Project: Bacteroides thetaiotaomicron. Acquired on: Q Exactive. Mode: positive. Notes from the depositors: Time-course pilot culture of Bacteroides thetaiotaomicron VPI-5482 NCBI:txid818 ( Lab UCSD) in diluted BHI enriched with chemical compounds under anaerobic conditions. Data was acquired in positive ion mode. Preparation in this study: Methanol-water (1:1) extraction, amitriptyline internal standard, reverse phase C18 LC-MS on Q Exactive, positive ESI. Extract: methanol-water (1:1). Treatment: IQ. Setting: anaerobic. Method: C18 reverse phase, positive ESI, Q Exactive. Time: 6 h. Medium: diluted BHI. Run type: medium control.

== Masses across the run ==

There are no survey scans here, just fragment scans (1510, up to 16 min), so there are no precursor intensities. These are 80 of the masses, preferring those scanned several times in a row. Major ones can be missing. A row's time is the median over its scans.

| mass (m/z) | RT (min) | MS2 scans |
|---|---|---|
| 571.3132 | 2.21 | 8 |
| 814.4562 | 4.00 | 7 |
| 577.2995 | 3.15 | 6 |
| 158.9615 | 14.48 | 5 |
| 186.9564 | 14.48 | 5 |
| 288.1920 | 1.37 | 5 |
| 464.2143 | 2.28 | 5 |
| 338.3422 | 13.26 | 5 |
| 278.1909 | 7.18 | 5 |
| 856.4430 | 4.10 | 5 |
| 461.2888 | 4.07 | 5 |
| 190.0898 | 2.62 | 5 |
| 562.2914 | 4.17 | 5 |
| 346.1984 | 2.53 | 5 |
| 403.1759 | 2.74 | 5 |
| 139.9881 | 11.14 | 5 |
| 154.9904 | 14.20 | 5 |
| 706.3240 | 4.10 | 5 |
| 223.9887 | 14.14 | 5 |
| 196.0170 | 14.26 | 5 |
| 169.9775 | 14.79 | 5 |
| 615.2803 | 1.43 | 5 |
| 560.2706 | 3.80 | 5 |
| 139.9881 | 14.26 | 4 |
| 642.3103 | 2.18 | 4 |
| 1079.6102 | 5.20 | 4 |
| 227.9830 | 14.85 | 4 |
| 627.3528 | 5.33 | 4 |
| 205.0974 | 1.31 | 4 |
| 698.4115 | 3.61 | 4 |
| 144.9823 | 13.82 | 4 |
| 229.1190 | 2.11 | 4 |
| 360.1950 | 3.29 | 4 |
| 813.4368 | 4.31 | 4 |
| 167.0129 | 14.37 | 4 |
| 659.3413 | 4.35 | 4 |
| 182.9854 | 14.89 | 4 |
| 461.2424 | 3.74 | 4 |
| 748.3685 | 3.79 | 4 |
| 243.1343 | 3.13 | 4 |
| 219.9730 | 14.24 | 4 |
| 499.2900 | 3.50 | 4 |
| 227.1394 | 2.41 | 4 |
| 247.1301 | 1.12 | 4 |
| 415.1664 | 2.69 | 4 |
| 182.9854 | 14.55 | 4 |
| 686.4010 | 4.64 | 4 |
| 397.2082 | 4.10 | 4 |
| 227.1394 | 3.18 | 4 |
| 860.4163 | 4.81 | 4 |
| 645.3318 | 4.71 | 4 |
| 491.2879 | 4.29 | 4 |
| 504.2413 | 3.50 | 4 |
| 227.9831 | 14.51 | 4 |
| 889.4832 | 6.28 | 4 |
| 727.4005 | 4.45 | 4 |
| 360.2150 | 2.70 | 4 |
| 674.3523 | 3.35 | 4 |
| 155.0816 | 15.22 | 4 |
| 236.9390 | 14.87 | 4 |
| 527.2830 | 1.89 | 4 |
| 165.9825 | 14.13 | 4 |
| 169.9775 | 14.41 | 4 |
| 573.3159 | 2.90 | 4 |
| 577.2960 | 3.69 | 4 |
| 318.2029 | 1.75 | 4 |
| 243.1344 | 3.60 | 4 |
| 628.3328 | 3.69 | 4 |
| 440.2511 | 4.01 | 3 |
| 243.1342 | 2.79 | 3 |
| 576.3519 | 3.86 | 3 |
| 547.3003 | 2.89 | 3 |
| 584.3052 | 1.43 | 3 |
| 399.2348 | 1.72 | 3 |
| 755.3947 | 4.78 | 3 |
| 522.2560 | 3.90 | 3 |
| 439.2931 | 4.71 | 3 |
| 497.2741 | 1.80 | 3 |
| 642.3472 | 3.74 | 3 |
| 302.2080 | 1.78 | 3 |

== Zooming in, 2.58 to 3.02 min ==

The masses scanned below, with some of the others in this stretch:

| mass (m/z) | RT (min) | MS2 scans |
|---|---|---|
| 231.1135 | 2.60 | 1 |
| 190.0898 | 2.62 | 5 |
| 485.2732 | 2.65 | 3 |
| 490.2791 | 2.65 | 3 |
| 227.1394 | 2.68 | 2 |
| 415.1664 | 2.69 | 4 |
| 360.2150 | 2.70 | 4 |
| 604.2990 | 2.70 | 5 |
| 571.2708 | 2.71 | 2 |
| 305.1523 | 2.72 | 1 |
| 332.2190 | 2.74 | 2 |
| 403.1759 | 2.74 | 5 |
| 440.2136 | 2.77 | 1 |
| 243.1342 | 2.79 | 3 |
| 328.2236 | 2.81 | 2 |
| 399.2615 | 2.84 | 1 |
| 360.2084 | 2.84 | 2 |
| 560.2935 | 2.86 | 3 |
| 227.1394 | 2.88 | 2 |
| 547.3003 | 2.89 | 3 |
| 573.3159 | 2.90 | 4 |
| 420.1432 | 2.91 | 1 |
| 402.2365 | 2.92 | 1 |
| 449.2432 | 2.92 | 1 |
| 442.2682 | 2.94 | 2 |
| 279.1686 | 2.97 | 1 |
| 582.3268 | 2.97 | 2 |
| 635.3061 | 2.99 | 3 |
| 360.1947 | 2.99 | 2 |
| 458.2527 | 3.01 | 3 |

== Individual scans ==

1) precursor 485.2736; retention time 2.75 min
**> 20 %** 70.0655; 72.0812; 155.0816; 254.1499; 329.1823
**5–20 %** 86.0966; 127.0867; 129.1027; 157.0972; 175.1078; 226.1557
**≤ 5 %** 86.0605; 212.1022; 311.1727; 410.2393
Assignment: Ion C21H37N6O7+, likely [M+H]+ of C21H36N6O7; structure open. This scan alone may not settle the call. (p = 0.71).
Peak assignments: 70.0655 = C4H8N+ | 72.0812 = C4H10N+ | 86.0605 = C4H8NO+ | 86.0966 = C5H12N+ | 127.0867 = C6H11N2O+ | 129.1027 = C6H13N2O+ | 155.0816 = C7H11N2O2+ | 157.0972 = C7H13N2O2+ | 175.1078 = C7H15N2O3+ | 226.1557 = C11H20N3O2+ | 254.1499 = C12H20N3O3+ | 329.1823 = C14H25N4O5+ | 410.2393 = C19H32N5O5+

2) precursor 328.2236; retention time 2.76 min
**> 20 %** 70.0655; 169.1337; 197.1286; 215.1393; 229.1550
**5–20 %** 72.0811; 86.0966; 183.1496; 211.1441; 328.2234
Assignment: Tentatively Diprotin B, CC(C)CC(NC(=O)C1CCCN1C(=O)C(N)C(C)C)C(=O)O or a related isomer (C16H29N3O4, [M+H]+). (p = 0.52).
Ranked candidates for C16H29N3O4 [M+H]+: Diprotin B, CC(C)CC(NC(=O)C1CCCN1C(=O)C(N)C(C)C)C(=O)O, p=0.30 | CCC(C)C(NC(=O)C1CCCN1C(=O)C(N)C(C)C)C(=O)O, p=0.11 | none of these, p=0.59
Peak assignments: 70.0655 = C4H8N+ | 72.0811 = C4H10N+ | 86.0966 = C5H12N+ | 169.1337 = C9H17N2O+ | 183.1496 = C10H19N2O+ | 197.1286 = C10H17N2O2+ | 211.1441 = C11H19N2O2+ | 215.1393 = C10H19N2O3+ | 229.1550 = C11H21N2O3+ | 328.2234 = C16H30N3O4+ (precursor)

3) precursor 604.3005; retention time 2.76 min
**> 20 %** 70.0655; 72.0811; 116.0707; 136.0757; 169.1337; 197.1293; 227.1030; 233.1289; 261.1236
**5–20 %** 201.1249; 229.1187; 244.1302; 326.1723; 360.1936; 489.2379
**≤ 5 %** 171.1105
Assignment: [M+H]+ of C29H41N5O9; probably beta-casochemotide-1, CC(C)C(NC(=O)C1CCCN1C(=O)C(N)Cc1ccc(O)cc1)C(=O)NC(CCC(=O)O)C(=O)N1CCCC1C(=O)O or a near isomer. (p = 0.76). Class: Polypeptides.
Peak assignments: 70.0655 = C4H8N+ | 72.0811 = C4H10N+ | 116.0707 = C5H10NO2+ | 136.0757 = C8H10NO+ | 169.1337 = C9H17N2O+ | 197.1293 = C10H17N2O2+ | 227.1030 = C10H15N2O4+ | 229.1187 = C10H17N2O4+ | 233.1289 = C13H17N2O2+ | 244.1302 = C10H18N3O4+ | 261.1236 = C14H17N2O3+ | 326.1723 = C15H24N3O5+

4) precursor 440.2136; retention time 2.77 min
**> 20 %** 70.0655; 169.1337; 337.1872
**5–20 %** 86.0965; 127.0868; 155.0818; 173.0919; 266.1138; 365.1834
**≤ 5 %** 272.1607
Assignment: Ion C19H30N5O7+, likely [M+H]+ of C19H29N5O7; structure open. This scan alone may not settle the call. (p = 0.86).
Ranked candidates for C19H29N5O7 [M+H]+: CC(C)C(NC(=O)C1CCCN1C(=O)CNC(=O)C1CCC(=O)N1)C(=O)NCC(=O)O (in silico), p=0.18 | none of these, p=0.82
Peak assignments: 70.0655 = C4H8N+ | 86.0965 = C5H12N+ | 127.0868 = C6H11N2O+ | 155.0818 = C7H11N2O2+ | 169.1337 = C9H17N2O+ | 173.0919 = C7H13N2O3+ | 266.1138 = C12H16N3O4+ | 272.1607 = C12H22N3O4+ | 337.1872 = C16H25N4O4+

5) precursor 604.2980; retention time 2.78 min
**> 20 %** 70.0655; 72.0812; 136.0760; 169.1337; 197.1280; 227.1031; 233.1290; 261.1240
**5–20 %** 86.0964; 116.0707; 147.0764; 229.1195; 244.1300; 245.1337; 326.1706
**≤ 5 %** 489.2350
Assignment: [M+H]+ of C29H41N5O9; probably beta-casochemotide-1, CC(C)C(NC(=O)C1CCCN1C(=O)C(N)Cc1ccc(O)cc1)C(=O)NC(CCC(=O)O)C(=O)N1CCCC1C(=O)O or a near isomer. (p = 0.76).
Peak assignments: 70.0655 = C4H8N+ | 72.0812 = C4H10N+ | 86.0964 = C5H12N+ | 116.0707 = C5H10NO2+ | 136.0760 = C8H10NO+ | 147.0764 = C5H11N2O3+ | 169.1337 = C9H17N2O+ | 197.1280 = C10H17N2O2+ | 227.1031 = C10H15N2O4+ | 229.1195 = C10H17N2O4+ | 233.1290 = C13H17N2O2+ | 244.1300 = C10H18N3O4+ | 245.1337 = C19H17+ | 261.1240 = C14H17N2O3+ | 326.1706 = C15H24N3O5+ | 489.2350 = C24H33N4O7+

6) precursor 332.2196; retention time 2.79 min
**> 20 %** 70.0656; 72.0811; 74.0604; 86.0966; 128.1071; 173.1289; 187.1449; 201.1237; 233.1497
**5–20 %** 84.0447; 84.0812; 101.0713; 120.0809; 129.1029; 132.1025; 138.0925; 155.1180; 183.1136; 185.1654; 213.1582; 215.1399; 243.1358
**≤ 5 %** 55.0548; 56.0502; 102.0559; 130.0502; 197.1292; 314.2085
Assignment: Ion C15H30N3O5+, likely [M+H]+ of C15H29N3O5; structure open. (p = 0.98).
Ranked candidates for C15H29N3O5 [M+H]+: Leu-Thr-Val, CC(C)CC(N)C(=O)NC(C(=O)NC(C(=O)O)C(C)C)C(C)O, p=0.07 | Val-Thr-Leu, CC(C)CC(NC(=O)C(NC(=O)C(N)C(C)C)C(C)O)C(=O)O, p=0.07 | none of these, p=0.86
Peak assignments: 55.0548 = C4H7+ | 56.0502 = C3H6N+ | 70.0656 = C4H8N+ | 72.0811 = C4H10N+ | 74.0604 = C3H8NO+ | 84.0447 = C4H6NO+ | 84.0812 = C5H10N+ | 86.0966 = C5H12N+ | 101.0713 = C4H9N2O+ | 102.0559 = C4H8NO2+ | 120.0809 = C8H10N+ | 128.1071 = C7H14NO+ | 129.1029 = C6H13N2O+ | 130.0502 = C5H8NO3+ | 132.1025 = C6H14NO2+ | 138.0925 = C8H12NO+ | 155.1180 = C8H15N2O+ | 173.1289 = C8H17N2O2+ | 183.1136 = C9H15N2O2+ | 185.1654 = C10H21N2O+ | 187.1449 = C9H19N2O2+ | 197.1292 = C10H17N2O2+ | 201.1237 = C9H17N2O3+ | 215.1399 = C10H19N2O3+ | 233.1497 = C10H21N2O4+ | 314.2085 = C15H28N3O4+

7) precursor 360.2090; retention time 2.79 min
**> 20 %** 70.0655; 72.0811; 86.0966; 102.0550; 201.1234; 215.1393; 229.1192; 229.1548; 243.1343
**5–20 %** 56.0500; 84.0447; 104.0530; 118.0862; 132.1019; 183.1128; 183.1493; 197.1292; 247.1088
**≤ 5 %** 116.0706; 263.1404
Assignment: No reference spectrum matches. No formula scored well. Small ions: 132.1019 C6H14NO2+, 118.0862 C5H12NO2+, 102.0550 C4H8NO2+, 86.0966 C5H12N+, 84.0447 C4H6NO+, 72.0811 C4H10N+, 70.0655 C4H8N+, 56.0500 C3H6N+.

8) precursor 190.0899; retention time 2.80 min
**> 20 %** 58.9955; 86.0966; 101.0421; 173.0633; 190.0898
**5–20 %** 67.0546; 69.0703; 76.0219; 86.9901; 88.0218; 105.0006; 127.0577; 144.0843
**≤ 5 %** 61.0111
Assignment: Tentatively 2-(2-methylpropyl)-1,3-thiazolidine-4-carboxylic acid, CC(C)CC1NC(C(=O)O)CS1 (C8H15NO2S, [M+H]+). (p = 0.66).
Ranked candidates for C8H15NO2S [M+H]+: 2-(2-methylpropyl)-1,3-thiazolidine-4-carboxylic acid, CC(C)CC1NC(C(=O)O)CS1, p=0.66 | 2-butan-2-yl-1,3-thiazolidine-4-carboxylic acid, CCC(C)C1NC(C(=O)O)CS1, p=0.05 | none of these, p=0.29
Peak assignments: 58.9955 = C2H3S+ | 61.0111 = C2H5S+ | 67.0546 = C5H7+ | 69.0703 = C5H9+ | 76.0219 = C2H6NS+ | 86.0966 = C5H12N+ | 86.9901 = C3H3OS+ | 88.0218 = C3H6NS+ | 101.0421 = C5H9S+ | 105.0006 = C3H5O2S+ | 127.0577 = C7H11S+ | 144.0843 = C7H14NS+ | 173.0633 = C8H13O2S+ | 190.0898 = C8H16NO2S+ (precursor)

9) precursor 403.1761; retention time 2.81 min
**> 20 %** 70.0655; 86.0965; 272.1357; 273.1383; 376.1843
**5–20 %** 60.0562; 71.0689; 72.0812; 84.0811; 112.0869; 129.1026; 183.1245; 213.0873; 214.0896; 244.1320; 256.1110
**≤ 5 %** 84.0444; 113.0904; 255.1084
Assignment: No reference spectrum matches. No formula scored well. Small ions: 129.1026 C6H13N2O+, 112.0869 C5H10N3+, 86.0965 C5H12N+, 84.0811 C5H10N+, 72.0812 C4H10N+, 70.0655 C4H8N+.

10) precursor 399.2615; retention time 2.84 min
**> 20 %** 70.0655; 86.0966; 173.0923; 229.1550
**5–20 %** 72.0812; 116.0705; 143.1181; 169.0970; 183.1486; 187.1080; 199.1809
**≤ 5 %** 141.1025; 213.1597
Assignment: Ion C19H35N4O5+, likely [M+H]+ of C19H34N4O5; structure open. (p = 0.85).
Peak assignments: 70.0655 = C4H8N+ | 72.0812 = C4H10N+ | 86.0966 = C5H12N+ | 116.0705 = C5H10NO2+ | 141.1025 = C7H13N2O+ | 143.1181 = C7H15N2O+ | 169.0970 = C8H13N2O2+ | 173.0923 = C7H13N2O3+ | 183.1486 = C10H19N2O+ | 187.1080 = C8H15N2O3+ | 199.1809 = C11H23N2O+ | 213.1597 = C11H21N2O2+ | 229.1550 = C11H21N2O3+

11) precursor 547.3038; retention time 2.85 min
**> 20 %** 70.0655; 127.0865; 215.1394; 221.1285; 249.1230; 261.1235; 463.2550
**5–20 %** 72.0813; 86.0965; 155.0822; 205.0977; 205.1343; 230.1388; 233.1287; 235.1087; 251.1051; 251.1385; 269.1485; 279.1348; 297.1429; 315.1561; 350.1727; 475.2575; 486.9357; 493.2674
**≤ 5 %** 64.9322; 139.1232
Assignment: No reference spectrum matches. No formula scored well. Small ions: 155.0822 C7H11N2O2+, 127.0865 C6H11N2O+, 86.0965 C5H12N+, 72.0813 C4H10N+, 70.0655 C4H8N+.

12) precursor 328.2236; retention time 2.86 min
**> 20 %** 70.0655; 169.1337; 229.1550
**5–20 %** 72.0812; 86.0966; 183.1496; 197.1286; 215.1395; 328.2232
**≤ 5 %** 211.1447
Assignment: Tentatively Diprotin B, CC(C)CC(NC(=O)C1CCCN1C(=O)C(N)C(C)C)C(=O)O or a related isomer (C16H29N3O4, [M+H]+). (p = 0.52).
Ranked candidates for C16H29N3O4 [M+H]+: Diprotin B, CC(C)CC(NC(=O)C1CCCN1C(=O)C(N)C(C)C)C(=O)O, p=0.30 | CCC(C)C(NC(=O)C1CCCN1C(=O)C(N)C(C)C)C(=O)O, p=0.11 | none of these, p=0.59
Peak assignments: 70.0655 = C4H8N+ | 72.0812 = C4H10N+ | 86.0966 = C5H12N+ | 169.1337 = C9H17N2O+ | 183.1496 = C10H19N2O+ | 197.1286 = C10H17N2O2+ | 211.1447 = C11H19N2O2+ | 215.1395 = C10H19N2O3+ | 229.1550 = C11H21N2O3+ | 328.2232 = C16H30N3O4+ (precursor)

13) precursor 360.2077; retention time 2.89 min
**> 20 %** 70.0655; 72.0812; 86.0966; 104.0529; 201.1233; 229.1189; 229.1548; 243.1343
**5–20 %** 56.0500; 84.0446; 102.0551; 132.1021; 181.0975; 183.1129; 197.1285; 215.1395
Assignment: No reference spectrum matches. No formula scored well. Small ions: 132.1021 C6H14NO2+, 102.0551 C4H8NO2+, 86.0966 C5H12N+, 84.0446 C4H6NO+, 72.0812 C4H10N+, 70.0655 C4H8N+, 56.0500 C3H6N+.

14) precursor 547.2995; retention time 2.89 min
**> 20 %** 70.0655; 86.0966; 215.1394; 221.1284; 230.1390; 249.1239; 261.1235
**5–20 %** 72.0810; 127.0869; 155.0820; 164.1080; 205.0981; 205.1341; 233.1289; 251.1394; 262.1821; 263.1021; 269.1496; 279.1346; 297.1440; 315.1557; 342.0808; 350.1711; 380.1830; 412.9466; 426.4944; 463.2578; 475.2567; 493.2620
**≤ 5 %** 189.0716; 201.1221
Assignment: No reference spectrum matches. Tentative formulas, best first: C27H44N2NaO8+, score 0.09. Small ions: 155.0820 C7H11N2O2+, 127.0869 C6H11N2O+, 86.0966 C5H12N+, 72.0810 C4H10N+, 70.0655 C4H8N+.

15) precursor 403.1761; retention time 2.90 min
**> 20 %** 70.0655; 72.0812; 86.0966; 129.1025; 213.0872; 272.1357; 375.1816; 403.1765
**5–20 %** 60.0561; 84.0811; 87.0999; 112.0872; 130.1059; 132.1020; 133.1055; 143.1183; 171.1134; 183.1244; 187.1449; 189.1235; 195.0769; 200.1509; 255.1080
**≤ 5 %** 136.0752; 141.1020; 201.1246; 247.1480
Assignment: Ion formula probably C15H27N6O5S+. (p = 0.64).
Ranked candidates for C15H28N6O6S [M+H-H2O]+: Arg-Asp-Met, CSCCC(NC(=O)C(CC(=O)O)NC(=O)C(N)CCCN=C(N)N)C(=O)O, p=0.47 | none of these, p=0.53
Peak assignments: 70.0655 = C4H8N+ | 72.0812 = C4H10N+ | 84.0811 = C5H10N+ | 86.0966 = C5H12N+ | 112.0872 = C5H10N3+ | 129.1025 = C6H13N2O+ | 132.1020 = C6H14NO2+ | 136.0752 = C8H10NO+ | 141.1020 = C7H13N2O+ | 143.1183 = C7H15N2O+ | 171.1134 = C8H15N2O2+ | 183.1244 = C8H15N4O+ | 187.1449 = C9H19N2O2+ | 189.1235 = C8H17N2O3+ | 195.0769 = C9H11N2O3+ | 200.1509 = C8H18N5O+ | 213.0872 = C9H13N2O4+ | 247.1480 = C11H23N2O2S+ | 272.1357 = C10H18N5O4+ | 375.1816 = C14H27N6O4S+ | 403.1765 = C15H27N6O5S+ (precursor)

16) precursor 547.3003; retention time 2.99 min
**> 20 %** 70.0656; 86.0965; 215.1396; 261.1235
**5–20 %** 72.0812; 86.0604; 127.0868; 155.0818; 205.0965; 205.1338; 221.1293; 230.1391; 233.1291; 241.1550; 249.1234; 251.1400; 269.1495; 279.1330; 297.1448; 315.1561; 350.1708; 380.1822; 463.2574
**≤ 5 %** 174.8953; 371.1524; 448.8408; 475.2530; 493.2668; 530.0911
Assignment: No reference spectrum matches. Tentative formulas, best first: C27H44N2NaO8+, score 0.20. Small ions: 155.0818 C7H11N2O2+, 127.0868 C6H11N2O+, 86.0965 C5H12N+, 86.0604 C4H8NO+, 72.0812 C4H10N+, 70.0656 C4H8N+.

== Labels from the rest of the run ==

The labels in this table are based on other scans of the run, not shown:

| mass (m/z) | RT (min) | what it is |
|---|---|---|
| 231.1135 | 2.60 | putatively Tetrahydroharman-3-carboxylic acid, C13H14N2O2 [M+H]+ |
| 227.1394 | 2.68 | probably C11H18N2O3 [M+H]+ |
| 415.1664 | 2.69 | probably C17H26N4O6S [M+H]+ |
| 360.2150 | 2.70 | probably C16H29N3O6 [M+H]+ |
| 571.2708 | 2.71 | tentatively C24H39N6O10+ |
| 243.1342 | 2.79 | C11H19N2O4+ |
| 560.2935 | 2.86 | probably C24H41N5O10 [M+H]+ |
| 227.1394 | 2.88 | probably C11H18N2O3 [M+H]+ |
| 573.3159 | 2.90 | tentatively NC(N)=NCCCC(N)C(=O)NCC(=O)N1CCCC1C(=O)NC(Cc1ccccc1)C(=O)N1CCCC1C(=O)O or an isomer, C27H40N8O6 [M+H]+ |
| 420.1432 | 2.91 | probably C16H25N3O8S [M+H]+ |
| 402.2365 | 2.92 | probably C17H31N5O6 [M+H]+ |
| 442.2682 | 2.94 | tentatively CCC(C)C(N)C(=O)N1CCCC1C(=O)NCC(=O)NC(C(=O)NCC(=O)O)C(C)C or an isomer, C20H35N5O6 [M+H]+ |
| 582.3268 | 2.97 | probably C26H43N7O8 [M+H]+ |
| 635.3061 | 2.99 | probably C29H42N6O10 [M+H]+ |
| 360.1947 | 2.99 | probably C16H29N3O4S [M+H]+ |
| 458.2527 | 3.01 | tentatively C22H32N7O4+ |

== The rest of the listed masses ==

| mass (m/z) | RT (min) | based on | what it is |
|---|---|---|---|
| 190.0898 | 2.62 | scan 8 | tentatively 2-(2-methylpropyl)-1,3-thiazolidine-4-carboxylic acid, C8H15NO2S [M+H]+ |
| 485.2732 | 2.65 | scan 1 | probably C21H36N6O7 [M+H]+ |
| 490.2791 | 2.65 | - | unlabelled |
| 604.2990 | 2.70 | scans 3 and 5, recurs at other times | likely beta-casochemotide-1 or an isomer, C29H41N5O9 [M+H]+ (perhaps background, or a peak's tail) |
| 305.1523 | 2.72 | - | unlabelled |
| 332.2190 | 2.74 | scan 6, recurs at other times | probably C15H29N3O5 [M+H]+ (perhaps background, or a peak's tail) |
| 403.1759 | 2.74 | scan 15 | tentatively C15H27N6O5S+ |
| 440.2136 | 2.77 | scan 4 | probably C19H29N5O7 [M+H]+ |
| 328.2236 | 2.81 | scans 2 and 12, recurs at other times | tentatively Diprotin B or an isomer, C16H29N3O4 [M+H]+ (perhaps background, or a peak's tail) |
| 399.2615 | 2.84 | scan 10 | probably C19H34N4O5 [M+H]+ |
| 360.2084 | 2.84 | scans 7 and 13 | unlabelled |
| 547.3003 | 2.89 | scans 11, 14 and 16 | unlabelled |
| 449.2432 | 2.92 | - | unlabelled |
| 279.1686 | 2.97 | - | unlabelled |